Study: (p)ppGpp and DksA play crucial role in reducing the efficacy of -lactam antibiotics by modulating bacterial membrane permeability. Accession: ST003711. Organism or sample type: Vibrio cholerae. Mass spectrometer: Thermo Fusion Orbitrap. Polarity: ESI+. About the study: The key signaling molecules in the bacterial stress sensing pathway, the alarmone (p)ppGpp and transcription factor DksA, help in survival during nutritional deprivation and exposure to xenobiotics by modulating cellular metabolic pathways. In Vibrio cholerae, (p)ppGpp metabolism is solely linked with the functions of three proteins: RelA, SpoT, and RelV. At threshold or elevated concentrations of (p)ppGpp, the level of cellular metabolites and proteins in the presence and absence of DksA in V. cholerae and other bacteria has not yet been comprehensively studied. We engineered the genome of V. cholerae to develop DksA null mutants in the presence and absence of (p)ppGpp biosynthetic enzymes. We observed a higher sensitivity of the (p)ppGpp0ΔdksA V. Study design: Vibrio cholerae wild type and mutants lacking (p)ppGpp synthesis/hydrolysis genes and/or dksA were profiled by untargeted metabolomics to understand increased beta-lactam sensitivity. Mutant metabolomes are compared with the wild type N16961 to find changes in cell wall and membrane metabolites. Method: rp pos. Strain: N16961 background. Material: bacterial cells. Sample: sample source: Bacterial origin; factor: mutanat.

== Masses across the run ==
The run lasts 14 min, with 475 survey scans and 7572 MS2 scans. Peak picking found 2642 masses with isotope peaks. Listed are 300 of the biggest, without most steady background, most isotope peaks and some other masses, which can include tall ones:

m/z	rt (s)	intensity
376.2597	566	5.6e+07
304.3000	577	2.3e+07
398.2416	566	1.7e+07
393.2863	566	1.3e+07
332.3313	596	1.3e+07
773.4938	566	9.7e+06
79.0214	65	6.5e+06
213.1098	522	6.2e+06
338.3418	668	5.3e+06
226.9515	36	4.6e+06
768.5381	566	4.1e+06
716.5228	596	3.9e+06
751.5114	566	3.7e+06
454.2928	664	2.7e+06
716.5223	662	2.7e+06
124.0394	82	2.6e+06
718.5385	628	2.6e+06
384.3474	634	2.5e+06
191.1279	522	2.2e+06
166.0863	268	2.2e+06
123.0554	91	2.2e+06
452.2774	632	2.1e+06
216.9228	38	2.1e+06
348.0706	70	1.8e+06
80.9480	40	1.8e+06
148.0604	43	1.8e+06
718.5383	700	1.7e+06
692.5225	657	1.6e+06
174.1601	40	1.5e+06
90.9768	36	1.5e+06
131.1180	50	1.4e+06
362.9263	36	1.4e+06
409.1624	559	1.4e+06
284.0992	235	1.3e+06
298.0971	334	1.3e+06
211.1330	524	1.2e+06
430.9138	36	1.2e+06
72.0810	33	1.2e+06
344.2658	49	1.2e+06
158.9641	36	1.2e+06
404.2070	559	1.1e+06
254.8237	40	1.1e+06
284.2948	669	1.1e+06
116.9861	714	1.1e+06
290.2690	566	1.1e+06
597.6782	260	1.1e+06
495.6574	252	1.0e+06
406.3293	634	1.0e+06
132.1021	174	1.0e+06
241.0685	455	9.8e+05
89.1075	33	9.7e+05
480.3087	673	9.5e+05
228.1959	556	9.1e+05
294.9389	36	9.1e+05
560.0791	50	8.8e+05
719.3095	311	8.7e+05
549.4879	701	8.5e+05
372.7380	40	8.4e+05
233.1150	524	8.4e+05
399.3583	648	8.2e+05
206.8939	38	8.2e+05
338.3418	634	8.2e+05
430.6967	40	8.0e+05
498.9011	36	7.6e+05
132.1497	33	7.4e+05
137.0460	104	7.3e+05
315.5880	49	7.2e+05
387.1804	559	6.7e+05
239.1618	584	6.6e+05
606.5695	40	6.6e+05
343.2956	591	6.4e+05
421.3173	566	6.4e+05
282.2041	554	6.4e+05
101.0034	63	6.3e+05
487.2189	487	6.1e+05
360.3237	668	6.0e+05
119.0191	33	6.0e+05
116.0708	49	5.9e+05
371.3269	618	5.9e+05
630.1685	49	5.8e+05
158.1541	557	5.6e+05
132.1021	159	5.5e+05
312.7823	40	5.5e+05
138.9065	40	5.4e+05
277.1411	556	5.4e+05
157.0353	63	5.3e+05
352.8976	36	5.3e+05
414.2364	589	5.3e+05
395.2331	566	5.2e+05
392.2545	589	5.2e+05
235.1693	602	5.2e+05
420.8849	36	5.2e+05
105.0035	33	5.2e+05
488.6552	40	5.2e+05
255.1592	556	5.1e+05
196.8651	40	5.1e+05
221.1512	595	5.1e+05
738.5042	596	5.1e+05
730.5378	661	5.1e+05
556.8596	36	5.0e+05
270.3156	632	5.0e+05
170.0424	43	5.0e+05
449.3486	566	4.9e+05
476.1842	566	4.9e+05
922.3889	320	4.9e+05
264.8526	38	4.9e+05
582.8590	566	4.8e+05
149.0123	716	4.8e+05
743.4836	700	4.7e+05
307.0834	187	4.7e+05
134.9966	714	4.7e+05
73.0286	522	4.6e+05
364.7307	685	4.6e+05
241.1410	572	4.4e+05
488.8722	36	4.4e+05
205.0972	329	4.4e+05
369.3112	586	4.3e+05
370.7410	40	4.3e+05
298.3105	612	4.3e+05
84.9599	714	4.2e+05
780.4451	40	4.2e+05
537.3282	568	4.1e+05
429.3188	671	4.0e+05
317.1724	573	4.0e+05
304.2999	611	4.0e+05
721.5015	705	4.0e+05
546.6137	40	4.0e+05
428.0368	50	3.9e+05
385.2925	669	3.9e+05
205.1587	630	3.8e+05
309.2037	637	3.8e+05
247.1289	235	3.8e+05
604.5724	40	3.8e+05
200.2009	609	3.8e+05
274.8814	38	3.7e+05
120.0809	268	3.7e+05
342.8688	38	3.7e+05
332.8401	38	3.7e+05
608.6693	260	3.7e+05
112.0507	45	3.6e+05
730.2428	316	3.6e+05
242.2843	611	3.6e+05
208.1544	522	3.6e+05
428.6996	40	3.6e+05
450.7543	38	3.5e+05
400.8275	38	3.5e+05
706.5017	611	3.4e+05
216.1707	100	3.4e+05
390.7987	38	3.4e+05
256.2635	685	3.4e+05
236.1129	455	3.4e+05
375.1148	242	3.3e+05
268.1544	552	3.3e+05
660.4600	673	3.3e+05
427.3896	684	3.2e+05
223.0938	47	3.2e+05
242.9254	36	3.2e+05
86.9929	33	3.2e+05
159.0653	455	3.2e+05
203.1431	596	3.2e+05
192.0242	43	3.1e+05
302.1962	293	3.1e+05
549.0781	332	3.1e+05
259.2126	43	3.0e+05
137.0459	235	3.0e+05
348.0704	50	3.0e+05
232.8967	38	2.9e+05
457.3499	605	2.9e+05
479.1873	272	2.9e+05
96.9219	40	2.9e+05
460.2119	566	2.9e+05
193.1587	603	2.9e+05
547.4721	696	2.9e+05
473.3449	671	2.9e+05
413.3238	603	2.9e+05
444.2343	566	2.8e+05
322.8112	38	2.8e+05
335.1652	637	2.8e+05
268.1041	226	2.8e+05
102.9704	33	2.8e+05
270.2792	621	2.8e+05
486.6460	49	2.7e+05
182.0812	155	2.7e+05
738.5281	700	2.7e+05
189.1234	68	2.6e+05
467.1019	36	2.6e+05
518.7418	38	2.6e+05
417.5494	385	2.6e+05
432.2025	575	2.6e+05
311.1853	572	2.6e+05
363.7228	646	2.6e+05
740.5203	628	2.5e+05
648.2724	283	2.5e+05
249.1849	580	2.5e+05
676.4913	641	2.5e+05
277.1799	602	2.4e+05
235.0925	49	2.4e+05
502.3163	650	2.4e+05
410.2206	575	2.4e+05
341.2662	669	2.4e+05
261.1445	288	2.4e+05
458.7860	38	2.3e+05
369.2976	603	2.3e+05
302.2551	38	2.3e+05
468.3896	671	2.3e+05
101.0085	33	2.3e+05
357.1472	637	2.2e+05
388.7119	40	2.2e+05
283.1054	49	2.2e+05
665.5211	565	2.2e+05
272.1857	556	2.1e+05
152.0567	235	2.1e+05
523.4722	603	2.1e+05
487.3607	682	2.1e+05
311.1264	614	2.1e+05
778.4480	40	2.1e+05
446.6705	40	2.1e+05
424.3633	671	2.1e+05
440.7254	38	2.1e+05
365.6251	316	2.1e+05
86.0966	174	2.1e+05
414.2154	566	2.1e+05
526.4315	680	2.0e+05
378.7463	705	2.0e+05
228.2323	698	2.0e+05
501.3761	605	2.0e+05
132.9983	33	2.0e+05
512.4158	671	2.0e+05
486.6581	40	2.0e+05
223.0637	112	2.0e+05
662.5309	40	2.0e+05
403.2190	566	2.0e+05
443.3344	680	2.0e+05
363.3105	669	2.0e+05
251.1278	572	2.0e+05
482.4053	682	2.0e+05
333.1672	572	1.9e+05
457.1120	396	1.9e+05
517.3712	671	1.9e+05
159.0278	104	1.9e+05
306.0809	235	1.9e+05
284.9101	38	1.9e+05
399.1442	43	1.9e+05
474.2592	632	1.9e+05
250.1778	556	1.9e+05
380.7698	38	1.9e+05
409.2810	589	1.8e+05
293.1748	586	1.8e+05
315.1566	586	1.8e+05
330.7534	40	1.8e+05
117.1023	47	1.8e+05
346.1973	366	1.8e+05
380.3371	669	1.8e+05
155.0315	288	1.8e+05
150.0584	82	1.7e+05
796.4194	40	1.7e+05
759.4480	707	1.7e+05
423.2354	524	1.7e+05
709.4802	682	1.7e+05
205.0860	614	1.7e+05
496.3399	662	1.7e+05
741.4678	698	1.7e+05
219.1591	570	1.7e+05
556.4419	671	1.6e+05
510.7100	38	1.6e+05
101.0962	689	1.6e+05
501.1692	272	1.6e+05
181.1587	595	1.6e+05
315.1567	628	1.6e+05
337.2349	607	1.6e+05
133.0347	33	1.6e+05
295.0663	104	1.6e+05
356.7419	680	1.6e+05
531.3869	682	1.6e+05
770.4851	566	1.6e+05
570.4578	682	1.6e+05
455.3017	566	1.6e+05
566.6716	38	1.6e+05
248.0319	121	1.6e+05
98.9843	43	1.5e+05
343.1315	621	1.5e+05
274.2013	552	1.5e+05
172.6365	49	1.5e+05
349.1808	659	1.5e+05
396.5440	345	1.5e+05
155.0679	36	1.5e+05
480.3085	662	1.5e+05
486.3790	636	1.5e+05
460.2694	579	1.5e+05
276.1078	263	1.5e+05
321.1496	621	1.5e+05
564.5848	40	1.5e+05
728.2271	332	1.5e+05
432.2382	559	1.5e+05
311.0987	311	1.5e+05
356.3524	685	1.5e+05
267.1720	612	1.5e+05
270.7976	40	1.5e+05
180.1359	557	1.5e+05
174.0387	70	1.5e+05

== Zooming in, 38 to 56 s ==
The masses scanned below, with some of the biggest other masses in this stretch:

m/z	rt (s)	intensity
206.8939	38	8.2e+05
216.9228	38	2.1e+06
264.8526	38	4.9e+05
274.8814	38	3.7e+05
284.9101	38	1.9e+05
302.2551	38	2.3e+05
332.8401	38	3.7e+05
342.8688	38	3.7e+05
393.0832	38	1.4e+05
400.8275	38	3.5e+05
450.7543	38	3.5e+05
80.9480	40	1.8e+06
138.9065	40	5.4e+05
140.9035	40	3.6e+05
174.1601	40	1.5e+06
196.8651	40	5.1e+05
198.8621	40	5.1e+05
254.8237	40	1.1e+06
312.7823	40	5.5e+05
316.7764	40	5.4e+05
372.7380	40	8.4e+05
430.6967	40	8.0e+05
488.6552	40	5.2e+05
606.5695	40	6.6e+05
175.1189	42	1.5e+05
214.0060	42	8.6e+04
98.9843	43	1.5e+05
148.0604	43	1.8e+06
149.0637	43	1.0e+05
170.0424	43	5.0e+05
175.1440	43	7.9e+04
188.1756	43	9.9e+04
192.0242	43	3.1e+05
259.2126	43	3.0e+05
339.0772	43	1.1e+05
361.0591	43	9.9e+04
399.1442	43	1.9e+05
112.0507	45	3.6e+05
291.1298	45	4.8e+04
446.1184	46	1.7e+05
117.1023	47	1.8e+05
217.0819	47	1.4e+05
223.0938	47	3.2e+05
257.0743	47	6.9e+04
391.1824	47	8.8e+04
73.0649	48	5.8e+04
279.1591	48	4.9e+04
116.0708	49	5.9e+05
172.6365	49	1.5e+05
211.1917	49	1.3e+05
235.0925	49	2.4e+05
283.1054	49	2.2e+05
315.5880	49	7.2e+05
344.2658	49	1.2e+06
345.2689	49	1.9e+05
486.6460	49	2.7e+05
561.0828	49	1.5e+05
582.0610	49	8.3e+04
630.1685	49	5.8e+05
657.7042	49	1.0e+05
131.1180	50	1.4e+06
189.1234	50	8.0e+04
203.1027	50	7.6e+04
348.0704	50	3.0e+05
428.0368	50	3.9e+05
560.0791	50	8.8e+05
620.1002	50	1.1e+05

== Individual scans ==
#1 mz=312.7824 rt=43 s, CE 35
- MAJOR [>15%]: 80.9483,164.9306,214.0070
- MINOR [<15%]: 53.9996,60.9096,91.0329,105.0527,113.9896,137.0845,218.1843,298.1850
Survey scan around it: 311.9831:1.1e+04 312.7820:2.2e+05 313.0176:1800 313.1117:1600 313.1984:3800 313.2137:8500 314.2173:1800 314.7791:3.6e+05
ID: Likely inorganic or metal-containing ion. A better scan would help confirm this.

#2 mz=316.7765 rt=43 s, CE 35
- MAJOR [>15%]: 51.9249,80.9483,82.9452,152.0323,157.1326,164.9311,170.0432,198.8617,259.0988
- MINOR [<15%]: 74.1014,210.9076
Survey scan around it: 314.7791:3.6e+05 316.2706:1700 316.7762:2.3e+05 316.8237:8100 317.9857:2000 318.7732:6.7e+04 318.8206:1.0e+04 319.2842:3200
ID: Likely inorganic or metal-containing ion. A better scan would help confirm this.

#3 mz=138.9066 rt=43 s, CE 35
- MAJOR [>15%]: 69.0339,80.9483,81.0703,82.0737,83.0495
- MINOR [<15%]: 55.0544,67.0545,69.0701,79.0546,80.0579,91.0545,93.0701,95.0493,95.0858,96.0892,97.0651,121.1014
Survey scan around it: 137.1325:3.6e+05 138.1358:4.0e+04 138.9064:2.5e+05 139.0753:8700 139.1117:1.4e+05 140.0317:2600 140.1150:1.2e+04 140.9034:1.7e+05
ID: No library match. No confident formula.

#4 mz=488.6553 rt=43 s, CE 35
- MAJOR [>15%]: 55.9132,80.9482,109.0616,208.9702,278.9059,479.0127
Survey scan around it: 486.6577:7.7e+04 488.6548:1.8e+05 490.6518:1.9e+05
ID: Likely inorganic or metal-containing ion.

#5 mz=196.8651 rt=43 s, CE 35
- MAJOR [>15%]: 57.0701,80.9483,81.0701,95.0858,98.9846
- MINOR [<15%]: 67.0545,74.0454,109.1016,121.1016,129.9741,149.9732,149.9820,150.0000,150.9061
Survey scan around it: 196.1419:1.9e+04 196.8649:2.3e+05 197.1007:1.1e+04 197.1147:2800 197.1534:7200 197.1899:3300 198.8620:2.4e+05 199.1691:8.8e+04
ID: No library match. No confident formula.

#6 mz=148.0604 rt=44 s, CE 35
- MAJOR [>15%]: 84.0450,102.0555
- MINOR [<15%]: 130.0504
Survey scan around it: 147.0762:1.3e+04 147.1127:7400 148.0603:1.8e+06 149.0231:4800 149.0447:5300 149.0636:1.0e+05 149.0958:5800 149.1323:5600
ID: C5H9NO4, seen as [M+H]+; assigned to glutamic acid, NC(CCC(=O)O)C(=O)O. Likely class: Carboxylic acids and derivatives.
Peak assignments: 84.0450: C4H6NO+ (CH2O2 + H2O lost); 102.0555: C4H8NO2+ (CH2O2 lost); 130.0504: C5H8NO3+ (H2O lost)
Chance of each structure for C5H9NO4 [M+H]+: glutamic acid, NC(CCC(=O)O)C(=O)O 94%; other 6%

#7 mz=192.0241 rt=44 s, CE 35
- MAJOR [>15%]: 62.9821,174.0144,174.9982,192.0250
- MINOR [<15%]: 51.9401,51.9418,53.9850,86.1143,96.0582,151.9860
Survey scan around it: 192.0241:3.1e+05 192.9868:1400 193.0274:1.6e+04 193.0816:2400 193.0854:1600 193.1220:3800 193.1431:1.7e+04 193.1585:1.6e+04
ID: Elutes with scan 6, and the two masses fit one molecule, C5H9NO4, as [M+H]+ there and [M+2Na-H]+ here. Without that clue: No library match. No confident formula. Mass differences fit NH3 to 174.9982, H2O to 174.0144, C5H7NO3 to 62.9821.

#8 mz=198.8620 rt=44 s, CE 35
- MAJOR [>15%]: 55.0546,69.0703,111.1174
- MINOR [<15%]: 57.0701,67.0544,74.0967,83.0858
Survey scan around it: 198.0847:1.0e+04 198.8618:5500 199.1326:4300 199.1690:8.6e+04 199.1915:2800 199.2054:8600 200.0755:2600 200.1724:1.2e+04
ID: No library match. No confident formula. The spectrum may be mixed.

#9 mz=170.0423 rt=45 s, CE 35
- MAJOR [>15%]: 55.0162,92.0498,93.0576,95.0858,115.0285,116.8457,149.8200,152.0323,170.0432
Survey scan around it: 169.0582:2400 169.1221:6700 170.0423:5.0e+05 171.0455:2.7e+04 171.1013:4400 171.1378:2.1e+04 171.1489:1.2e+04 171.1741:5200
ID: Appears at about the same time as scan 6, and the two masses fit one molecule, C5H9NO4, as [M+H]+ there and [M+Na]+ here. Likely glutamic acid, NC(CCC(=O)O)C(=O)O (C5H9NO4, [M+Na]+).

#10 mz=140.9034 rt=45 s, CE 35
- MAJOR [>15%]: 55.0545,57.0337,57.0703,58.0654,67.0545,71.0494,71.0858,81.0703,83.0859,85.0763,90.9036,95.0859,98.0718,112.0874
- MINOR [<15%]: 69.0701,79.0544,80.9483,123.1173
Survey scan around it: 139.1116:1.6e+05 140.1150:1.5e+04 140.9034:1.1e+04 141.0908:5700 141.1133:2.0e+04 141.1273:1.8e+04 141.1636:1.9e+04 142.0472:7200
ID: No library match. No confident formula. The spectrum may be mixed.

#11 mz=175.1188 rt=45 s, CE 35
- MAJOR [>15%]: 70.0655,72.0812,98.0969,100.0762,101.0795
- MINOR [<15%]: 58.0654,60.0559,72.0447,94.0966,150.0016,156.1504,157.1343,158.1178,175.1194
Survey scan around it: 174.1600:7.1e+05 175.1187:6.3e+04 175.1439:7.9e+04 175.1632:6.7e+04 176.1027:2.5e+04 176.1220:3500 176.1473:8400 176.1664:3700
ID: Ion C6H15N4O2+, likely [M+H]+ of C6H14N4O2; structure open. The spectrum may be mixed.
Peak assignments: 58.0654: C3H8N+; 70.0655: C4H8N+; 72.0447: C3H6NO+; 72.0812: C4H10N+; 100.0762: C5H10NO+ (CH5N3O lost); 175.1194: C6H15N4O2+ (precursor)
Chance of each structure for C6H14N4O2 [M+H]+: Arginine, NC(N)=NCCCC(N)C(=O)O 13%; other 87%

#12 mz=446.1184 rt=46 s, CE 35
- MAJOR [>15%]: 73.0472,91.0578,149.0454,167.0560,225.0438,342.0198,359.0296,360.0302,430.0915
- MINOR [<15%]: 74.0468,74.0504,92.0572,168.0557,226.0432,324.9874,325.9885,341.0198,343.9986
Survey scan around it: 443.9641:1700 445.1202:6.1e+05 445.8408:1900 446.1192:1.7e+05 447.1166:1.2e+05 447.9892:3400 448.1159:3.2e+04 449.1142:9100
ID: Likely siloxane background ion.

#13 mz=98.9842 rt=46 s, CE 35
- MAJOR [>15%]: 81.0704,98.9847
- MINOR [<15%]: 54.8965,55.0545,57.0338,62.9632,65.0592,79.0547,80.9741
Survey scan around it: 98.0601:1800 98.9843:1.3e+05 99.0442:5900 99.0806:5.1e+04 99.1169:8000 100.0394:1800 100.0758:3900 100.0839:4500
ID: Ion formula probably H4O4P+. May be an in-source fragment.

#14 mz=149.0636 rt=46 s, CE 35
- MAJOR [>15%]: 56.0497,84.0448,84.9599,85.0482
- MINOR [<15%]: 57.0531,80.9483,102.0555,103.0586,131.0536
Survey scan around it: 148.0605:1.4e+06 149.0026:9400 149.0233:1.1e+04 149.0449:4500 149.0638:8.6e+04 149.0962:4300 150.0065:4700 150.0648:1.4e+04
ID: Composition C5H10NO4+; not identified further. What was isolated is the M+1 isotope of that ion.

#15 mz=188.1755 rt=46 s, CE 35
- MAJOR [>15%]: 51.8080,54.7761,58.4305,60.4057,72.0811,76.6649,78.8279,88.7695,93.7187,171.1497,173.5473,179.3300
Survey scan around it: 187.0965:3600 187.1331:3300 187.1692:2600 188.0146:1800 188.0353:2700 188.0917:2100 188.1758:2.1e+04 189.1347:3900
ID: Composition C9H22N3O+; not identified further. A better scan would help confirm this. Some main peaks are unassigned, so the spectrum may be mixed.

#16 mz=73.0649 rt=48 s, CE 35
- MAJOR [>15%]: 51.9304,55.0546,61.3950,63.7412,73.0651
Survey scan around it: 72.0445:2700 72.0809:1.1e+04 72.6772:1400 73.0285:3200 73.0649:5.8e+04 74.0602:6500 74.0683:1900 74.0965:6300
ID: Ion C4H9O+, likely [M+H]+ of C4H8O; structure open. A better scan would help confirm this.
Peak assignments: 55.0546: C4H7+ (H2O lost); 73.0651: C4H9O+ (precursor)
Chance of each structure for C4H8O [M+H]+: 2-methylpropanal, CC(C)C=O 24%; Butanone, CCC(C)=O 8%; Cyclobutanol, OC1CCC1 6%; Butanal, CCCC=O 6%; Tetrahydrofuran, C1CCOC1 4%; other 52%

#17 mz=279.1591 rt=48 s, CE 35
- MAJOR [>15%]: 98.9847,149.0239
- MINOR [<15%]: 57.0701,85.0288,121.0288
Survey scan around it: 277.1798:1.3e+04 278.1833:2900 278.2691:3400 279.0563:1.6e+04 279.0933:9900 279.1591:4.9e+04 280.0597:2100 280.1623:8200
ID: Ion C16H23O4+, likely [M+H]+ of C16H22O4; structure open. Likely class: Benzene and substituted derivatives.
Peak assignments: 57.0701: C4H9+; 85.0288: C4H5O2+; 121.0288: C7H5O2+; 149.0239: C8H5O3+

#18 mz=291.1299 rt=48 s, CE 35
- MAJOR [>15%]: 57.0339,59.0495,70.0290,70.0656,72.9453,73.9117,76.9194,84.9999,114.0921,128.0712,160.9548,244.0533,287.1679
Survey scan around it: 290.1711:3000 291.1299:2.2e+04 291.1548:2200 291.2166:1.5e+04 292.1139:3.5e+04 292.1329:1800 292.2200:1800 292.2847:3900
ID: [M+H]+ of C10H18N4O6; a weak lead is Argininosuccinic acid, N=C(NCCCC(N)C(=O)O)NC(CC(=O)O)C(=O)O or something close to it. Likely class: Carboxylic acids and derivatives. A better scan would help confirm this.
Peak assignments: 57.0339: C3H5O+; 59.0495: C3H7O+; 70.0290: C3H4NO+; 70.0656: C4H8N+; 114.0921: C6H12NO+; 128.0712: C6H10NO2+
Chance of each structure for C10H18N4O6 [M+H]+: Argininosuccinic acid, N=C(NCCCC(N)C(=O)O)NC(CC(=O)O)C(=O)O 37%; other 63%

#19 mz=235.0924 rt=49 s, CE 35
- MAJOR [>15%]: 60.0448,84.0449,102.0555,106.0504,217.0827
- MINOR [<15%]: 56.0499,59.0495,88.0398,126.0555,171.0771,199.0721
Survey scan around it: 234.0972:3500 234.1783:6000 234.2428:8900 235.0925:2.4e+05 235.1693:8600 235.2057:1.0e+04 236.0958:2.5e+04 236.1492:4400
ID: [M+H]+ of C8H14N2O6; a weak lead is H-glu-ser-oh, NC(CCC(=O)O)C(=O)NC(CO)C(=O)O or something close to it. Likely class: Carboxylic acids and derivatives.
Peak assignments: 56.0499: C3H6N+; 59.0495: C3H7O+; 60.0448: C2H6NO+; 84.0449: C4H6NO+; 88.0398: C3H6NO2+; 102.0555: C4H8NO2+; 106.0504: C3H8NO3+; 126.0555: C6H8NO2+; 171.0771: C7H11N2O3+ (CH2O2 + H2O lost); 199.0721: C8H11N2O4+ (2 H2O lost); 217.0827: C8H13N2O5+ (H2O lost)

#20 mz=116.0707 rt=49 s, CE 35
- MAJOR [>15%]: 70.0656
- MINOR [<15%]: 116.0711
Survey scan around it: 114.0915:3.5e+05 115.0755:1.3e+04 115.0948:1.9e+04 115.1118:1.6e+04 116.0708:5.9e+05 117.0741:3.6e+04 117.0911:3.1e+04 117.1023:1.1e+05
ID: Likely Proline, O=C(O)C1CCCN1 (C5H9NO2, [M+H]+). Likely class: Carboxylic acids and derivatives. A better scan would help confirm this.
Peak assignments: 70.0656: C4H8N+ pyrrolinium (proline/pyrrolidine immonium); 116.0711: C5H10NO2+ (precursor)
Chance of each structure for C5H9NO2 [M+H]+: Proline, O=C(O)C1CCCN1 85%; other 15%

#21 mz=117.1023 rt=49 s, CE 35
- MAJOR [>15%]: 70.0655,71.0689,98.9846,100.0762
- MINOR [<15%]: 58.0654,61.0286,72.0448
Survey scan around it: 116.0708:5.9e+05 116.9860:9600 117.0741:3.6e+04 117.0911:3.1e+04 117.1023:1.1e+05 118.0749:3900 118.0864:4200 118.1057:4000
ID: Tentatively N-monoacetylalkane-alpha,omega-diamine, CC(=O)NCCCN (C5H12N2O, [M+H]+). Likely class: Carboxylic acids and derivatives.
Peak assignments: 58.0654: C3H8N+ (C2H5NO lost); 70.0655: C4H8N+ (CH5NO lost); 72.0448: C3H6NO+ (C2H7N lost); 100.0762: C5H10NO+ (NH3 lost)
Chance of each structure for C5H12N2O [M+H]+: N-monoacetylalkane-alpha,omega-diamine, CC(=O)NCCCN 68%; other 32%

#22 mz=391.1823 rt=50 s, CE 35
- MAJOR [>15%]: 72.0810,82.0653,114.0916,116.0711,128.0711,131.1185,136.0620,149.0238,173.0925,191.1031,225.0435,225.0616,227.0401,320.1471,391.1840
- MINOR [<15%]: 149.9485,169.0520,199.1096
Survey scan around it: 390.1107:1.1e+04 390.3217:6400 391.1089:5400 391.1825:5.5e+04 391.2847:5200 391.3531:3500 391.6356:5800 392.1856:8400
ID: Ion C15H27N4O8+, likely [M+H]+ of C15H26N4O8; structure open.
Peak assignments: 72.0810: C4H10N+; 82.0653: C5H8N+; 114.0916: C6H12NO+; 116.0711: C5H10NO2+; 128.0711: C6H10NO2+; 131.1185: C6H15N2O+; 136.0620: C4H10NO4+; 149.0238: C8H5O3+; 169.0520: C9H5N4+; 173.0925: C7H13N2O3+; 191.1031: C7H15N2O4+; 199.1096: C9H15N2O3+; 225.0616: C7H13O8+; 320.1471: C12H22N3O7+ (C3H5NO lost); 391.1840: C15H27N4O8+ (precursor)
Chance of each structure for C15H26N4O8 [M+H]+: alanyl-gamma-glutamyl-meso-diaminopimelic acid, CC(N)C(=O)NC(CCC(=O)NC(CCCC(N)C(=O)O)C(=O)O)C(=O)O 39%; CC(N)C(=O)NC(CCC(=O)O)C(=O)NC(CCCC(N)C(=O)O)C(=O)O 6%; CC(N)C(=O)NC(CCC(=O)NC(N)(CCCCC(=O)O)C(=O)O)C(=O)O 3%; other 52%

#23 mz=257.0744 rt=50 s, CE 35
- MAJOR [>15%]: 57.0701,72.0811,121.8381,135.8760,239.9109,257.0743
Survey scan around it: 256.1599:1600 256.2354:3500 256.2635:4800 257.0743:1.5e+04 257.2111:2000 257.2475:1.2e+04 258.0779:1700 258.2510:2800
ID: Appears at about the same time as scan 19, and the two masses fit one molecule, C8H14N2O6, as [M+H]+ there and [M+Na]+ here. [M+Na]+ of C8H14N2O6; a weak lead is H-glu-ser-oh, NC(CCC(=O)O)C(=O)NC(CO)C(=O)O or something close to it. Likely class: Carboxylic acids and derivatives. This ion alone may not settle the call.
Peak assignments: 57.0701: C4H9+; 72.0811: C4H10N+; 257.0743: C8H14N2NaO6+ (precursor)

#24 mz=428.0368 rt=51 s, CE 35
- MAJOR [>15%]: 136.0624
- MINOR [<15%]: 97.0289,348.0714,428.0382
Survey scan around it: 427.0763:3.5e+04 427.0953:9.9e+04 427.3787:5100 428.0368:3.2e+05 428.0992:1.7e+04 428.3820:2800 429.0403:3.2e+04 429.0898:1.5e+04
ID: Tentatively Adenosine 5'-diphosphate, Nc1ncnc2c1ncn2C1OC(COP(=O)(O)OP(=O)(O)O)C(O)C1O (C10H15N5O10P2, [M+H]+). Likely class: Purine nucleotides.
Peak assignments: 97.0289: C5H5O2+; 136.0624: C5H6N5+; 348.0714: C10H15N5O7P+ (HPO3 lost); 428.0382: C10H16N5O10P2+ (precursor)
Chance of each structure for C10H15N5O10P2 [M+H]+: Adenosine 5'-diphosphate, Nc1ncnc2c1ncn2C1OC(COP(=O)(O)OP(=O)(O)O)C(O)C1O 69%; Adenosine 3',5'-diphosphate, Nc1ncnc2c1ncn2C1OC(COP(=O)(O)O)C(OP(=O)(O)O)C1O 5%; other 26%

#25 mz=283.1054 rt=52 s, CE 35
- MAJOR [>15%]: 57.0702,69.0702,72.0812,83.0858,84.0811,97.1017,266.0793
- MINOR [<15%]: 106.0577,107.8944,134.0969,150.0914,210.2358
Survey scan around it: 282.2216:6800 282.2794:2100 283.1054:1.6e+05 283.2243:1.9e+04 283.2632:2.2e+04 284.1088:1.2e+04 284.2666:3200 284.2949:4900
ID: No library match. Tentative formulas, best first: C14H14F3N2O+, score 0.40; C14H16N2NaO3+, score 0.24; C11H20KN2O4+, score 0.19. Mass differences fit NH3 to 266.0793. Low-mass fragments fit 134.0969 C9H12N+, 97.1017 C7H13+, 84.0811 C5H10N+, 83.0858 C6H11+, 72.0812 C4H10N+, 69.0702 C5H9+, 57.0702 C4H9+.

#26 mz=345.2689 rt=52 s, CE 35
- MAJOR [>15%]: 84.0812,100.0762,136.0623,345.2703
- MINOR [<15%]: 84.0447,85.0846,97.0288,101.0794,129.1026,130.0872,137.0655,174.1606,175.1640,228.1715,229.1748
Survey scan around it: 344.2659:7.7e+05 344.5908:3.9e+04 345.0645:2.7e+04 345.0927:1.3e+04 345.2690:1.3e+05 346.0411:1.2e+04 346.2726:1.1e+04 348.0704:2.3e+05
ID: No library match. No confident formula. Low-mass fragments fit 174.1606 C8H20N3O+, 136.0623 C5H6N5+, 130.0872 C6H12NO2+, 100.0762 C5H10NO+, 97.0288 C5H5O2+, 84.0812 C5H10N+.

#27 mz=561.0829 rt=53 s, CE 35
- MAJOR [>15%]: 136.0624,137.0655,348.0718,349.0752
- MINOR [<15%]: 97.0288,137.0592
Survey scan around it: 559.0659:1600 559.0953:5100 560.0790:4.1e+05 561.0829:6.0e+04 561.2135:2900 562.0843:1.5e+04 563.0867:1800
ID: [M+H]+ of C15H23N5O14P2: Adenosine 5'-diphosphoribose, Nc1ncnc2c1ncn2C1OC(COP(=O)(O)OP(=O)(O)OCC(O)C(O)C(O)C=O)C(O)C1O, or an isomer much like it. What was isolated is the M+1 isotope of that ion.

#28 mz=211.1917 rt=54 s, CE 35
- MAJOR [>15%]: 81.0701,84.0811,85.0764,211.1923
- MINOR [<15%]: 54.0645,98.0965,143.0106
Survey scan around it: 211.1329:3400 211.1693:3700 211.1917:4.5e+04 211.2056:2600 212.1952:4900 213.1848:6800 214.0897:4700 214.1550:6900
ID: Ion formula probably C11H23N4+.
Peak assignments: 81.0701: C6H9+; 84.0811: C5H10N+; 85.0764: C4H9N2+; 98.0965: C6H12N+; 211.1923: C11H23N4+ (precursor)
Chance of each structure for C11H22N4 [M+H]+: 4-(4-cyclopropylpiperazin-1-yl)butanimidamide, N=C(N)CCCN1CCN(C2CC2)CC1 9%; N=C(N)CCCN1CCN2CCCC2C1 7%; 4-methyl-2,4,5,9-tetrazatricyclo[8.4.0.03,7]tetradecane, CN1NCC2CNC3CCCCC3NC21 5%; 2,4,10,13-tetrazadispiro[4.1.57.35]pentadecane, C1CC2(CCN1)CC1(CCN2)CNCN1 4%; other 75%

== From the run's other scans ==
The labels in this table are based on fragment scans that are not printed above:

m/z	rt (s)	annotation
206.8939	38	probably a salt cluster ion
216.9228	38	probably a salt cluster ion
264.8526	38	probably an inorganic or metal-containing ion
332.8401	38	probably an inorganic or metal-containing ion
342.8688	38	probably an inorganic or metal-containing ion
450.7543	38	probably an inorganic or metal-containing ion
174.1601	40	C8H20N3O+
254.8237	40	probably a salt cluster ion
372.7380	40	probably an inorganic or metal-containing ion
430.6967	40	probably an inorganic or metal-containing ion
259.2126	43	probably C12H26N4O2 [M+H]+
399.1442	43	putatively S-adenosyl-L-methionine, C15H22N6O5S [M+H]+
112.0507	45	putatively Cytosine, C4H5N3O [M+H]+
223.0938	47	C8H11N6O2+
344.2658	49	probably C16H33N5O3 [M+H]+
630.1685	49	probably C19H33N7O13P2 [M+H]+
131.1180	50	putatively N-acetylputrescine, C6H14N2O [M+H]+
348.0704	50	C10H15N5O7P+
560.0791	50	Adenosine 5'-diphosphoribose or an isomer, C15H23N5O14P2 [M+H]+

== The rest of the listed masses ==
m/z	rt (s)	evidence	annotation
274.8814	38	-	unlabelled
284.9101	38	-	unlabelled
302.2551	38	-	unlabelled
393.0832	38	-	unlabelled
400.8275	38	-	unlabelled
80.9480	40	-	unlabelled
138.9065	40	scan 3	unlabelled
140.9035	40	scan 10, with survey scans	probably an isotope peak of 138.9065
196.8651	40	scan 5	unlabelled
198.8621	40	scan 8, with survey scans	probably an isotope peak of 196.8651
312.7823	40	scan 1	probably an inorganic or metal-containing ion
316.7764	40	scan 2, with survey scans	probably an isotope peak of 314.7794
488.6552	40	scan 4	probably an inorganic or metal-containing ion
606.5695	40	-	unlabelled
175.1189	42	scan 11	probably C6H14N4O2 [M+H]+ (the spectrum may be mixed)
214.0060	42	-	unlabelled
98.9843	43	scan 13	tentatively H4O4P+
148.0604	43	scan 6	glutamic acid, C5H9NO4 [M+H]+
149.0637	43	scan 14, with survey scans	probably an isotope peak of 148.0604
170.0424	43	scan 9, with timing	probably [M+Na]+ of the molecule that gives 148.0604 (glutamic acid)
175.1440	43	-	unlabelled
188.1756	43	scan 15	probably C9H22N3O+ (the spectrum may be mixed)
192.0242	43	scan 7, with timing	probably [M+2Na-H]+ of the molecule that gives 148.0604 (glutamic acid)
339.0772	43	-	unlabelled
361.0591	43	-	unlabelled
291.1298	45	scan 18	tentatively Argininosuccinic acid or an isomer, C10H18N4O6 [M+H]+
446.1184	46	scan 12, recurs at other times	probably a siloxane background ion (perhaps background, or a peak's tail)
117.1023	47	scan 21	tentatively N-monoacetylalkane-alpha,omega-diamine, C5H12N2O [M+H]+
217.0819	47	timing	probably [M+H-H2O]+ of the molecule that gives 235.0925 (tentatively H-glu-ser-oh or an isomer)
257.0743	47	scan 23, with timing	probably [M+Na]+ of the molecule that gives 235.0925 (tentatively H-glu-ser-oh or an isomer)
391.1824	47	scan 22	probably C15H26N4O8 [M+H]+
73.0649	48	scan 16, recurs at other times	probably C4H8O [M+H]+ (perhaps background, or a peak's tail)
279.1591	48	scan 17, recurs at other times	probably C16H22O4 [M+H]+ (perhaps background, or a peak's tail)
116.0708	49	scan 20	likely Proline, C5H9NO2 [M+H]+
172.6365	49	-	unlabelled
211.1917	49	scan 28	tentatively C11H23N4+
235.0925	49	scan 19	tentatively H-glu-ser-oh or an isomer, C8H14N2O6 [M+H]+
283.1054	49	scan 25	unlabelled
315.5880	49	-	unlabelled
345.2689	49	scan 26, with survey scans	probably an isotope peak of 344.2658
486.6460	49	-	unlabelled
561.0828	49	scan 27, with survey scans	probably an isotope peak of 560.0791
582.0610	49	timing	probably [M+Na]+ of the molecule that gives 560.0791 (Adenosine 5'-diphosphoribose or an isomer)
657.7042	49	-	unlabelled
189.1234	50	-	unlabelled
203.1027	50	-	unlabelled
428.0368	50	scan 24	tentatively Adenosine 5'-diphosphate, C10H15N5O10P2 [M+H]+
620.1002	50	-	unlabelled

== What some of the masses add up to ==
- At 43 s, 3 masses probably come from one molecule, glutamic acid (C5H9NO4): 148.0604 [M+H]+, 170.0424 [M+Na]+ and 192.0242 [M+2Na-H]+.
- At 49 s, 3 masses probably come from one molecule, tentatively H-glu-ser-oh or an isomer (C8H14N2O6): 235.0925 [M+H]+, 257.0743 [M+Na]+ and 217.0819 [M+H-H2O]+.
- At 50 s, 2 masses probably come from one molecule, Adenosine 5'-diphosphoribose or an isomer (C15H23N5O14P2): 560.0791 [M+H]+ and 582.0610 [M+Na]+.